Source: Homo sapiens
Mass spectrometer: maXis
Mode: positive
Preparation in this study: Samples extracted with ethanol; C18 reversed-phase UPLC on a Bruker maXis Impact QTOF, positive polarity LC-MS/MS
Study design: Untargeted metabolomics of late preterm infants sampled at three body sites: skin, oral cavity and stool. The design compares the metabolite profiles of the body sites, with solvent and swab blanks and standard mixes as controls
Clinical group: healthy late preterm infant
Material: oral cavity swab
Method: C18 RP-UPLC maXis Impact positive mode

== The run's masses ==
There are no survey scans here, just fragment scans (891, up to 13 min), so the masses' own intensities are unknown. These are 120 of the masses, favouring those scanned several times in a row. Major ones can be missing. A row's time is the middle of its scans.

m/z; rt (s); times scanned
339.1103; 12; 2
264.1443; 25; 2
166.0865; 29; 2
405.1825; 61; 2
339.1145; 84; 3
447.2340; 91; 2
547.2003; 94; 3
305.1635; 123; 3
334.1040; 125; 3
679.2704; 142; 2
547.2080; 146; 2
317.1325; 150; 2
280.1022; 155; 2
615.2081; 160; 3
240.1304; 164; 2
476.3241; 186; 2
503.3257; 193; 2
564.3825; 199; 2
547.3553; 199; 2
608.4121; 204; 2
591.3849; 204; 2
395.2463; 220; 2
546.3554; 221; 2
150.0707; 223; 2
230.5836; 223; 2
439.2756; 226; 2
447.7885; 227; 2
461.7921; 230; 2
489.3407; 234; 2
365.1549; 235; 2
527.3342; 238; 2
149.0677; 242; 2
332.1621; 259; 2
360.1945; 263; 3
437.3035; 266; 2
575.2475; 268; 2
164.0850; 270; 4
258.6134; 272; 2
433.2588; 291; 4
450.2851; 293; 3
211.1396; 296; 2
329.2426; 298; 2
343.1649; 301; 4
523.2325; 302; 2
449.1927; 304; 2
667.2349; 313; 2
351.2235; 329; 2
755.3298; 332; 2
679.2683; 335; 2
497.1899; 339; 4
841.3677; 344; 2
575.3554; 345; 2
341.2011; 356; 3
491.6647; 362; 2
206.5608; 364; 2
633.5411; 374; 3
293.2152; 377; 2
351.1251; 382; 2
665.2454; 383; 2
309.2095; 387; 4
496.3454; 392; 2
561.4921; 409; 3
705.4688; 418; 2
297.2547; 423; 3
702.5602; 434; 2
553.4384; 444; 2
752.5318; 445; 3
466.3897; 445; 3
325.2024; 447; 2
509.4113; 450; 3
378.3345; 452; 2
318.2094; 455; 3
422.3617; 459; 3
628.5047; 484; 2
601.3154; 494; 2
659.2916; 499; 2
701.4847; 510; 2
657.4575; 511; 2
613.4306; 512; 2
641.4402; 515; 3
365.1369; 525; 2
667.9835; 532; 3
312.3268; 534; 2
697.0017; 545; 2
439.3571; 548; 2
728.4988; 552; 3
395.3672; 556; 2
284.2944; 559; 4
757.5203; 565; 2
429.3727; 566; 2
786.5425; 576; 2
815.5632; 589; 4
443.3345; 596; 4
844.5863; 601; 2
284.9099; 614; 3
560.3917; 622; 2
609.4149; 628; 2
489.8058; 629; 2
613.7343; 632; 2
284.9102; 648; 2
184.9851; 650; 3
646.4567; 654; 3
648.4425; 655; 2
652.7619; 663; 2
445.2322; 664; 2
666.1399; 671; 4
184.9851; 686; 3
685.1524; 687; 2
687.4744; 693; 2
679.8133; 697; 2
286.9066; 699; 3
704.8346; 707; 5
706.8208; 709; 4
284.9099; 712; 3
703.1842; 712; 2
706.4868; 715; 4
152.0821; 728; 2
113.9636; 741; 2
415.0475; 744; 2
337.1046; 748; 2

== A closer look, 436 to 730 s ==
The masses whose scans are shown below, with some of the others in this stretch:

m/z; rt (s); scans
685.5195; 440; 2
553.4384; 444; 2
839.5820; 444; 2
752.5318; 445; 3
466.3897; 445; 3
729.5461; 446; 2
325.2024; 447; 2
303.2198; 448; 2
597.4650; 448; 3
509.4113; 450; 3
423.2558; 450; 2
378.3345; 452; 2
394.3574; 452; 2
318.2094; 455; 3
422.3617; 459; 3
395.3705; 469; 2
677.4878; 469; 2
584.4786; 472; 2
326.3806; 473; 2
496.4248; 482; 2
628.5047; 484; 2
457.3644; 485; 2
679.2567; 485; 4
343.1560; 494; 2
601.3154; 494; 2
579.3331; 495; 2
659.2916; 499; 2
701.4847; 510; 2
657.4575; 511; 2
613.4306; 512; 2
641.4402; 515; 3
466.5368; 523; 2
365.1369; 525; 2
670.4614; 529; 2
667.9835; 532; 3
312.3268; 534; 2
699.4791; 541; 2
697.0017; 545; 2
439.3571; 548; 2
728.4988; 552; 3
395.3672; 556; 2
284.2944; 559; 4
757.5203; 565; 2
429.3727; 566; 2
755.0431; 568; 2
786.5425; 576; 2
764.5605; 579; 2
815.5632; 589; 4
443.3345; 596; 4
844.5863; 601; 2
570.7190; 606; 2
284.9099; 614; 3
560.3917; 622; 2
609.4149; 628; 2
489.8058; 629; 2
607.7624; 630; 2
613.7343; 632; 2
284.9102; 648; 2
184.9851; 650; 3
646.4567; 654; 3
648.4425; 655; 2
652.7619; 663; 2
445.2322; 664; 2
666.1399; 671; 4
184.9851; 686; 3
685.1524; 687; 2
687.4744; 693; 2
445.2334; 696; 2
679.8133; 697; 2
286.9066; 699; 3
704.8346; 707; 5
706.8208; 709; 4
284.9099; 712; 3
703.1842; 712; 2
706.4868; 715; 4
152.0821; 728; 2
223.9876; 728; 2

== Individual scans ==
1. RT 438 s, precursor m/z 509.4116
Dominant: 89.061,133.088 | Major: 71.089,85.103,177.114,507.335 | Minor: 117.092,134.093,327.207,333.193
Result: Best ion formula, uncertain: C27H57O8+.
Assigned peaks: 117.092 = C6H13O2+ | 85.103 = C6H13+
Structure candidates for C27H56O8 [M+H]+, most likely first: 0.21 CCCCCCCCCCCCCOCCOCCOCCOCCOCCOCCOCCO | 0.04 CC(C)CCCCCCCCCCOCCOCCOCCOCCOCCOCCOCCO | 0.75 other

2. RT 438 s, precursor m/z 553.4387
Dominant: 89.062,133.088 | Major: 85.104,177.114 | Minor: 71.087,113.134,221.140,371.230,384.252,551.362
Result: Ion C29H61O9+, likely [M+H]+ of C29H60O9; structure open. A better scan would help confirm this.
Assigned peaks: 371.230 = C16H35O9+ | 221.140 = C10H21O5+ | 177.114 = C8H17O4+ | 133.088 = C6H13O3+ | 113.134 = C8H17+ | 89.062 = C4H9O2+ | 71.087 = C5H11+
Structure candidates for C29H60O9 [M+H]+, most likely first: 0.17 CCCCCCCCCCCCCOCCOCCOCCOCCOCCOCCOCCOCCO | 0.83 other

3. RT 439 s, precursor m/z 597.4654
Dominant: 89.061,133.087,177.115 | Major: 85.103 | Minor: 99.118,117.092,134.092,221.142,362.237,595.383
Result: Ion C31H65O10+, likely [M+H]+ of C31H64O10; structure open. A better scan would help confirm this.
Assigned peaks: 133.087 = C6H13O3+ | 117.092 = C6H13O2+ | 99.118 = C7H15+ | 89.061 = C4H9O2+ | 85.103 = C6H13+
Structure candidates for C31H64O10 [M+H]+, most likely first: 0.19 CCCCCCCCCCCCCOCCOCCOCCOCCOCCOCCOCCOCCOCCO | 0.03 CC(C)CCCCCCCCCCOCCOCCOCCOCCOCCOCCOCCOCCOCCO | 0.78 other

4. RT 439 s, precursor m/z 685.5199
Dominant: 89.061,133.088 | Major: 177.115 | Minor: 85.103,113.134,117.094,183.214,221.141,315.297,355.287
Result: [M+H]+ of C35H72O12; a weak lead is CCCCCCCCCCCCCOCCOCCOCCOCCOCCOCCOCCOCCOCCOCCOCCO or something close to it.
Assigned peaks: 355.287 = C21H39O4+ | 221.141 = C10H21O5+ | 133.088 = C6H13O3+ | 113.134 = C8H17+ | 89.061 = C4H9O2+ | 85.103 = C6H13+
Structure candidates for C35H72O12 [M+H]+, most likely first: 0.42 CCCCCCCCCCCCCOCCOCCOCCOCCOCCOCCOCCOCCOCCOCCOCCO | 0.05 CC(C)CCCCCCCCCCOCCOCCOCCOCCOCCOCCOCCOCCOCCOCCOCCO | 0.53 other

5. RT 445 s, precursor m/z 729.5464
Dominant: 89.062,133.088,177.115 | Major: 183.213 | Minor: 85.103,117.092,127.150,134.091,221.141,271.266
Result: Fragments with one fitting formula: 127.150 C9H19+, 89.062 C4H9O2+, 85.103 C6H13+. Possible markers: 89.062 (polyethylene glycol unit). No formula scored well. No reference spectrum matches.

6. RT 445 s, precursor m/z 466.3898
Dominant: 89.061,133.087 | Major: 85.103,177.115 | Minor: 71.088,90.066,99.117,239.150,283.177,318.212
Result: Fragments with one fitting formula: 99.117 C7H15+, 89.061 C4H9O2+, 85.103 C6H13+. Possible markers: 89.061 (polyethylene glycol unit). No formula scored well. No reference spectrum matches.

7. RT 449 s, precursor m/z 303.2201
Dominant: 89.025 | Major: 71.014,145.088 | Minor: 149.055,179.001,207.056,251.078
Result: Ion C16H31O5+, likely [M+H]+ of C16H30O5; structure open. A better scan would help confirm this.
Assigned peaks: 145.088 = C7H13O3+ | 89.025 = C3H5O3+ | 71.014 = C3H3O2+
Structure candidates for C16H30O5 [M+H]+, most likely first: 0.47 dibutyl 2-butoxybutanedioate, CCCCOC(=O)CC(OCCCC)C(=O)OCCCC | 0.08 bis(2-methylpropyl) 2-(2-methylpropoxy)butanedioate, CC(C)COC(=O)CC(OCC(C)C)C(=O)OCC(C)C | 0.45 other

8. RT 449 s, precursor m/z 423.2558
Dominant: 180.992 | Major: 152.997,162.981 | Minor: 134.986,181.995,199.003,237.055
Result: Ion C20H40O7P+, likely [M+H]+ of C20H39O7P; structure open. A better scan would help confirm this.
Assigned peaks: 237.055 = C8H14O6P+ | 180.992 = C4H6O6P+ | 162.981 = C4H4O5P+ | 152.997 = C3H6O5P+ | 134.986 = C3H4O4P+
Structure candidates for C20H39O7P [M+H]+, most likely first: 0.50 dibutyl 2-dibutoxyphosphorylbutanedioate, CCCCOC(=O)CC(C(=O)OCCCC)P(=O)(OCCCC)OCCCC | 0.50 other

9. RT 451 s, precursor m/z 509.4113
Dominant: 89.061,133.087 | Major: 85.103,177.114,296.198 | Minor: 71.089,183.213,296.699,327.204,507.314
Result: Ion C27H57O8+, likely [M+H]+ of C27H56O8; structure open. A better scan would help confirm this.
Assigned peaks: 327.204 = C14H31O8+ | 183.213 = C13H27+ | 85.103 = C6H13+
Structure candidates for C27H56O8 [M+H]+, most likely first: 0.09 CCCCCCCCCCCCCOCCOCCOCCOCCOCCOCCOCCO | 0.07 CC(C)CCCCCCCCCCOCCOCCOCCOCCOCCOCCOCCO | 0.84 other

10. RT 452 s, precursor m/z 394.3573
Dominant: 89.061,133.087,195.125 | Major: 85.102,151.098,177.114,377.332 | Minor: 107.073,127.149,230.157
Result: Ion C21H48NO5+, likely [M+NH4]+ of C21H44O5; structure open. A better scan would help confirm this.
Assigned peaks: 195.125 = C8H19O5+ | 151.098 = C6H15O4+ | 127.149 = C9H19+ | 85.102 = C6H13+
Structure candidates for C21H44O5 [M+NH4]+, most likely first: 0.12 2-[2-[2-(2-tridecoxyethoxy)ethoxy]ethoxy]ethanol, CCCCCCCCCCCCCOCCOCCOCCOCCO | 0.06 2-[2-[2-(2-tridecan-7-yloxyethoxy)ethoxy]ethoxy]ethanol, CCCCCCC(CCCCCC)OCCOCCOCCOCCO | 0.04 CCCCCCCCCCCC(C)OCCOCCOCCOCCO (in silico) | 0.78 other

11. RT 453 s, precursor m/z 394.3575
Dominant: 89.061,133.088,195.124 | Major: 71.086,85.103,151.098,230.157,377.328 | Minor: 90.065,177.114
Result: Ion C21H48NO5+, likely [M+NH4]+ of C21H44O5; structure open. Class: Organooxygen compounds.
Assigned peaks: 377.328 = C21H45O5+ (loss of NH3) | 195.124 = C8H19O5+ | 151.098 = C6H15O4+ | 85.103 = C6H13+ | 71.086 = C5H11+
Structure candidates for C21H44O5 [M+NH4]+, most likely first: 0.13 2-[2-[2-(2-tridecoxyethoxy)ethoxy]ethoxy]ethanol, CCCCCCCCCCCCCOCCOCCOCCOCCO | 0.06 2-[2-[2-(2-tridecan-7-yloxyethoxy)ethoxy]ethoxy]ethanol, CCCCCCC(CCCCCC)OCCOCCOCCOCCO | 0.04 CCCCCCCCCCCC(C)OCCOCCOCCOCCO (in silico) | 0.77 other

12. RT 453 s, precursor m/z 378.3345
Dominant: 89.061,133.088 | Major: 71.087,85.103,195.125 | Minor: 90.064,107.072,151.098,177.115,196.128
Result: Fragments with one fitting formula: 89.061 C4H9O2+, 71.087 C5H11+. Possible markers: 89.061 (polyethylene glycol unit). No formula scored well. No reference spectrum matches.

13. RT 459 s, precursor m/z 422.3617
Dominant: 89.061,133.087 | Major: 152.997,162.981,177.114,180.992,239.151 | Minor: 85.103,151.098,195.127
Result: Fragments with one fitting formula: 89.061 C4H9O2+. Possible markers: 89.061 (polyethylene glycol unit). No formula scored well. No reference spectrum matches.

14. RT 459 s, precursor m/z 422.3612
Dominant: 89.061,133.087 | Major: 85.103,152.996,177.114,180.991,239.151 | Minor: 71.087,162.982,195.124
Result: Fragments with one fitting formula: 89.061 C4H9O2+, 85.103 C6H13+, 71.087 C5H11+. Possible markers: 89.061 (polyethylene glycol unit). No formula scored well. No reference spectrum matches.

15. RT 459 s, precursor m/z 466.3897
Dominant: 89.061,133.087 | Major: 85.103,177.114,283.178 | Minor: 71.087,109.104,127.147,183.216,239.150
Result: Fragments with one fitting formula: 127.147 C9H19+, 89.061 C4H9O2+, 85.103 C6H13+, 71.087 C5H11+. Possible markers: 89.061 (polyethylene glycol unit). No formula scored well. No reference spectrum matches.

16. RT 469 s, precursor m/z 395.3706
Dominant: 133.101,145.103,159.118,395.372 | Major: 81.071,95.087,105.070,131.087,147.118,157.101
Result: Best ion formula, uncertain: C29H47+. Class: Steroids and steroid derivatives.
Assigned peaks: 395.372 = precursor | 159.118 = C12H15+ | 157.101 = C12H13+ | 147.118 = C11H15+ | 145.103 = C11H13+ | 133.101 = C10H13+ | 131.087 = C10H11+ | 105.070 = C8H9+ | 95.087 = C7H11+ | 81.071 = C6H9+
Structure candidates, most likely first: 0.19 Ikshusterol, CCC(CCC(C)C1CCC2C3C(O)C=C4CC(O)CCC4(C)C3CCC12C)C(C)C as [M+H-2H2O]+ | 0.04 Stigmast-4-ene-3,6-diol, CCC(CCC(C)C1CCC2C3CC(O)C4=CC(O)CCC4(C)C3CCC12C)C(C)C as [M+H-2H2O]+ | 0.04 CCC(CCC(C)C1CCC2C3C=CC4=CC=CCC4(C)C3CCC12C)C(C)C as [M+H]+ | 0.73 other

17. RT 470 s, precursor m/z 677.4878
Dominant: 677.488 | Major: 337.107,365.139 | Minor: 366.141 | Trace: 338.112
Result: Best ion formula, uncertain: C34H70NaO11+. Another ion of the same compound would help confirm this.

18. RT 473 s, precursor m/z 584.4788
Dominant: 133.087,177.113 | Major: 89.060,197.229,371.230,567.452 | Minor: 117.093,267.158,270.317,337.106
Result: Best ion formula, uncertain: C30H66NO9+. A better scan would help confirm this.
Assigned peaks: 567.452 = C30H63O9+ (loss of NH3) | 371.230 = C16H35O9+ | 270.317 = C18H40N+ | 267.158 = C15H23O4+ | 197.229 = C14H29+ | 177.113 = C8H17O4+ | 133.087 = C6H13O3+ | 117.093 = C6H13O2+ | 89.060 = C4H9O2+
Structure candidates for C30H62O9 [M+NH4]+, most likely first: 0.36 CCCCCCCCCCCCCCOCCOCCOCCOCCOCCOCCOCCOCCO | 0.64 other

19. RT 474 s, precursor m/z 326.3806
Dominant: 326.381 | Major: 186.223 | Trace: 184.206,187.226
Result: [M]+ of C22H48N: Didecyl-dimethylammonium, CCCCCCCCCC[N+](C)(C)CCCCCCCCCC, or an isomer much like it. Class: Organonitrogen compounds.
Assigned peaks: 326.381 = precursor | 186.223 = C12H28N+ | 184.206 = C12H26N+

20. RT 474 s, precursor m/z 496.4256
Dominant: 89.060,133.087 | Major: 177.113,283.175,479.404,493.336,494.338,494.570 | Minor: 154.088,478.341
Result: Ion C26H58NO7+, likely [M+NH4]+ of C26H54O7; structure open. A better scan would help confirm this.
Assigned peaks: 283.175 = C12H27O7+ | 154.088 = C8H12NO2+
Structure candidates for C26H54O7 [M+NH4]+, most likely first: 0.28 3,6,9,12,15,18-Hexaoxadotriacontan-1-ol, CCCCCCCCCCCCCCOCCOCCOCCOCCOCCOCCO | 0.05 CCCCCCCCCCCCC(C)OCCOCCOCCOCCOCCOCCO (in silico) | 0.67 other

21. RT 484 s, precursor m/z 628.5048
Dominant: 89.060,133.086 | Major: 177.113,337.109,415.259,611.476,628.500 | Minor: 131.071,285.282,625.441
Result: Best ion formula, uncertain: C32H70NO10+. A better scan would help confirm this.
Assigned peaks: 628.500 = precursor | 611.476 = C32H67O10+ (loss of NH3) | 415.259 = C18H39O10+ | 285.282 = C18H37O2+ | 177.113 = C8H17O4+ | 133.086 = C6H13O3+ | 131.071 = C6H11O3+ | 89.060 = C4H9O2+
Structure candidates for C32H66O10 [M+NH4]+, most likely first: 0.30 CCCCCCCCCCCCCCOCCOCCOCCOCCOCCOCCOCCOCCOCCO | 0.04 CCCCCCCCOCCOCCOCCOCCOCCOCCOCCOCCOCCOCCCCCC | 0.03 CCCCCCCOCCOCCOCCOCCOCCOCCOCCOCCOCCOCCCCCCC | 0.63 other

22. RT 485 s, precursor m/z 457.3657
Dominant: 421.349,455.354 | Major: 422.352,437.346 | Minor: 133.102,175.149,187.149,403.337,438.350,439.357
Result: Losses from the precursor: H2O to 439.357. Candidate ion formulas, none certain: C30H49O3+, score 0.87. Under C30H49O3+: assigned ions: 439.357 C30H47O2+, 421.349 C30H45O+, 403.337 C30H43+, 187.149 C14H19+, 175.149 C13H19+, 133.102 C10H13+. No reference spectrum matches.

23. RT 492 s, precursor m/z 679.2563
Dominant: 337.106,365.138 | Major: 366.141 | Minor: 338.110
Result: Candidate ion formulas, none certain: C33H43O15+, score 0.19. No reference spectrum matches.

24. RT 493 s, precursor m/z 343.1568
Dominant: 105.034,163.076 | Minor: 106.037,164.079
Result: Tentatively Di(propylene glycol) dibenzoate, CC(COCC(C)OC(=O)c1ccccc1)OC(=O)c1ccccc1 (C20H22O5, [M+H]+).
Assigned peaks: 163.076 = C10H11O2+ | 105.034 = C7H5O+
Structure candidates for C20H22O5 [M+H]+, most likely first: 0.61 Di(propylene glycol) dibenzoate, CC(COCC(C)OC(=O)c1ccccc1)OC(=O)c1ccccc1 | 0.11 2-(2-benzoyloxypropoxy)propyl benzoate, CC(COC(=O)c1ccccc1)OCC(C)OC(=O)c1ccccc1 | 0.10 3-(3-benzoyloxypropoxy)propyl benzoate, O=C(OCCCOCCCOC(=O)c1ccccc1)c1ccccc1 | 0.09 2-(1-benzoyloxypropan-2-yloxy)propyl benzoate, CC(COC(=O)c1ccccc1)OC(C)COC(=O)c1ccccc1 | 0.09 other

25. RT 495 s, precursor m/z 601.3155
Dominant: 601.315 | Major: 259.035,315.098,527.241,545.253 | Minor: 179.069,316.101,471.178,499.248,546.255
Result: Ion C28H51NaO10P+, likely [M+Na]+ of C28H51O10P; structure open. A better scan would help confirm this.
Assigned peaks: 601.315 = precursor | 545.253 = C24H43NaO10P+ (loss of C4H8) | 527.241 = C24H41NaO9P+ (loss of C4H10O) | 471.178 = C20H33NaO9P+

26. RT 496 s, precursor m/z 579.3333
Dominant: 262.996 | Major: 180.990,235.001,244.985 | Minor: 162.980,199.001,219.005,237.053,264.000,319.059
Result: Appears at about the same time as scan 25, and together they fit one molecule, C28H51O10P, as [M+Na]+ there and [M+H]+ here. That would make the ion C28H52O10P+.
Assigned peaks: 244.985 = C8H6O7P+ | 219.005 = C7H8O6P+ | 180.990 = C4H6O6P+ | 162.980 = C4H4O5P+
Structure candidates for C28H51O10P [M+H]+, most likely first: 0.13 CCCCOC(=O)CC(C(=O)OCCCC)P(=O)(OCCCC)C(CC(=O)OCCCC)C(=O)OCCCC (in silico) | 0.87 other

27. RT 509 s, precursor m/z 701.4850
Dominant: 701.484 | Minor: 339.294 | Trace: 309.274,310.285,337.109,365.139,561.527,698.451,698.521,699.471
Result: Best ion formula, uncertain: C36H70NaO11+. A better scan would help confirm this.

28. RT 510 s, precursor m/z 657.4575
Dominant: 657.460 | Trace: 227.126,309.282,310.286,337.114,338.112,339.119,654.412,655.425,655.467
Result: Best ion formula, uncertain: C34H66NaO10+. A better scan would help confirm this.

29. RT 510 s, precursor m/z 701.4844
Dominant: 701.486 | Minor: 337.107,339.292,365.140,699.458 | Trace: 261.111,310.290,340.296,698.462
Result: Best ion formula, uncertain: C36H70NaO11+. A better scan would help confirm this.

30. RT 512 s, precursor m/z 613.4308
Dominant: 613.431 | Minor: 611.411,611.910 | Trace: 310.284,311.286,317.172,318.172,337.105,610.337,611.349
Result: The ion is C32H62NaO9+. Another ion of the same compound would help confirm this.

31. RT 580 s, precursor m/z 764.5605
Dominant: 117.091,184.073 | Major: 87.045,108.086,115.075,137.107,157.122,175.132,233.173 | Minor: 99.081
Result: [M+H]+ of PC O-36:6, C44H78NO7P (rule-based lipid annotation).
Assigned peaks: 233.173 = C12H25O4+ | 184.073 = C5H15NO4P+ | 175.132 = C9H19O3+ | 157.122 = C9H17O2+ | 117.091 = C6H13O2+ | 115.075 = C6H11O2+ | 99.081 = C6H11O+ | 87.045 = C4H7O2+

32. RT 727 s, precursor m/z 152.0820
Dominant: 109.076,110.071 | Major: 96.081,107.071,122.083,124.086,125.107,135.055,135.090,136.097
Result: The ion is C7H10N3O+.
Assigned peaks: 135.055 = C7H7N2O+ (loss of NH3) | 124.086 = C6H10N3+ (loss of CO) | 110.071 = C5H8N3+ (loss of C2H2O) | 109.076 = C6H9N2+ (loss of HNCO) | 96.081 = C6H10N+ (loss of CN2O)

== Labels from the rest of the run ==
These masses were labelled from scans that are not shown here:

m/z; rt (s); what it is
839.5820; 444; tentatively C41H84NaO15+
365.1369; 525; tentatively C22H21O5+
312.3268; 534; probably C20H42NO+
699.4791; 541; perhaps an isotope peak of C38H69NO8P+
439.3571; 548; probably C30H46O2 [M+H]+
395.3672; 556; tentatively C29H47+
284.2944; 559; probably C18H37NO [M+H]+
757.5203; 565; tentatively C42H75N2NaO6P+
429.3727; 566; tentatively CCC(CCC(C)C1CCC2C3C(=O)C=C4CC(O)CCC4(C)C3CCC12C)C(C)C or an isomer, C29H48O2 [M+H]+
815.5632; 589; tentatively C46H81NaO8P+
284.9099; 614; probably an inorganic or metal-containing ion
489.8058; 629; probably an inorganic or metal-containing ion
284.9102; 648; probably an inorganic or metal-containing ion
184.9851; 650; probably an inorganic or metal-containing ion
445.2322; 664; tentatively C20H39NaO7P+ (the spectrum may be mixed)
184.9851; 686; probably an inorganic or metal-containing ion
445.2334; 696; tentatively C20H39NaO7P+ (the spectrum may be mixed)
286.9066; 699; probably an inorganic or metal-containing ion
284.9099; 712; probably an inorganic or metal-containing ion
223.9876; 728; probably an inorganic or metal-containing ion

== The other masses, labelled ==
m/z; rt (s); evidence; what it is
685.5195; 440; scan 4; tentatively CCCCCCCCCCCCCOCCOCCOCCOCCOCCOCCOCCOCCOCCOCCOCCO or an isomer, C35H72O12 [M+H]+, usually a lab contaminant
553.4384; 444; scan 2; probably C29H60O9 [M+H]+
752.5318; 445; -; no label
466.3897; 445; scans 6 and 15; no label
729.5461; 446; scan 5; no label
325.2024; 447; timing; probably [M+Na]+ of the molecule that gives 303.2198 (C16H30O5)
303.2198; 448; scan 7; probably C16H30O5 [M+H]+
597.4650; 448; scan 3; probably C31H64O10 [M+H]+
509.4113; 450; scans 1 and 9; probably C27H56O8 [M+H]+
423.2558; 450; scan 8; probably C20H39O7P [M+H]+
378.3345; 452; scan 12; no label
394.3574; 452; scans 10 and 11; probably C21H44O5 [M+NH4]+
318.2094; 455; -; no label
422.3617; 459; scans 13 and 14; no label
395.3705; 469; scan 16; tentatively C29H47+
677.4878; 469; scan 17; tentatively C34H70NaO11+
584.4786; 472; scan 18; tentatively C30H66NO9+, in a PEG-type series, so probably a contaminant
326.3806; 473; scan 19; Didecyl-dimethylammonium or an isomer, C22H48N [M]+, usually a lab contaminant
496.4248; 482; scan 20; probably C26H54O7 [M+NH4]+, in a PEG-type series, so probably a contaminant
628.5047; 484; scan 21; tentatively C32H70NO10+, in a PEG-type series, so probably a contaminant
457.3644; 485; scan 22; no label
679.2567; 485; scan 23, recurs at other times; no label (perhaps background, or a peak's tail)
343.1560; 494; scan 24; tentatively Di(propylene glycol) dibenzoate, C20H22O5 [M+H]+, usually a lab contaminant
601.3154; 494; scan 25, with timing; probably [M+Na]+ of the molecule that gives 579.3331 (C28H51O10P)
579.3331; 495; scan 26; probably C28H51O10P [M+H]+
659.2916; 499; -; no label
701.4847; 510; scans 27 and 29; tentatively C36H70NaO11+, in a PEG-type series, so probably a contaminant
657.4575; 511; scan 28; tentatively C34H66NaO10+, in a PEG-type series, so probably a contaminant
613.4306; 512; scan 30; probably C32H62NaO9+, in a PEG-type series, so probably a contaminant
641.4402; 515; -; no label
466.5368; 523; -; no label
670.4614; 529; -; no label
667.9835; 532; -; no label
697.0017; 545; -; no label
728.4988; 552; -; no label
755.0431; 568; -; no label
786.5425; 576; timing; probably [M+Na]+ of the molecule that gives 764.5605 (PC O-36:6)
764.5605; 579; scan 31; PC O-36:6, C44H78NO7P [M+H]+
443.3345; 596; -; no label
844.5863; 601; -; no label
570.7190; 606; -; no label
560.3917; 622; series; probably a PEG-type polymer or detergent, one of a series 44.026 Da apart in neutral mass
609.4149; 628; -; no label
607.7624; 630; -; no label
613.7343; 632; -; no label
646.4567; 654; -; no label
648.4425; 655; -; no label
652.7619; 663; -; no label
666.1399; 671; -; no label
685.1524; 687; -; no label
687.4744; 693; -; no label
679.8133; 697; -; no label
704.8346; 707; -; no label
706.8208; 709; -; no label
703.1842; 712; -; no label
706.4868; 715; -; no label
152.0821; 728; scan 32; C7H10N3O+

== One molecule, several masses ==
- At 448 s, 2 masses probably come from one molecule, C16H30O5: 303.2198 [M+H]+ and 325.2024 [M+Na]+.
- At 495 s, 2 masses probably come from one molecule, C28H51O10P: 579.3331 [M+H]+ and 601.3154 [M+Na]+.
- At 579 s, 2 masses probably come from one molecule, PC O-36:6 (C44H78NO7P): 764.5605 [M+H]+ and 786.5425 [M+Na]+.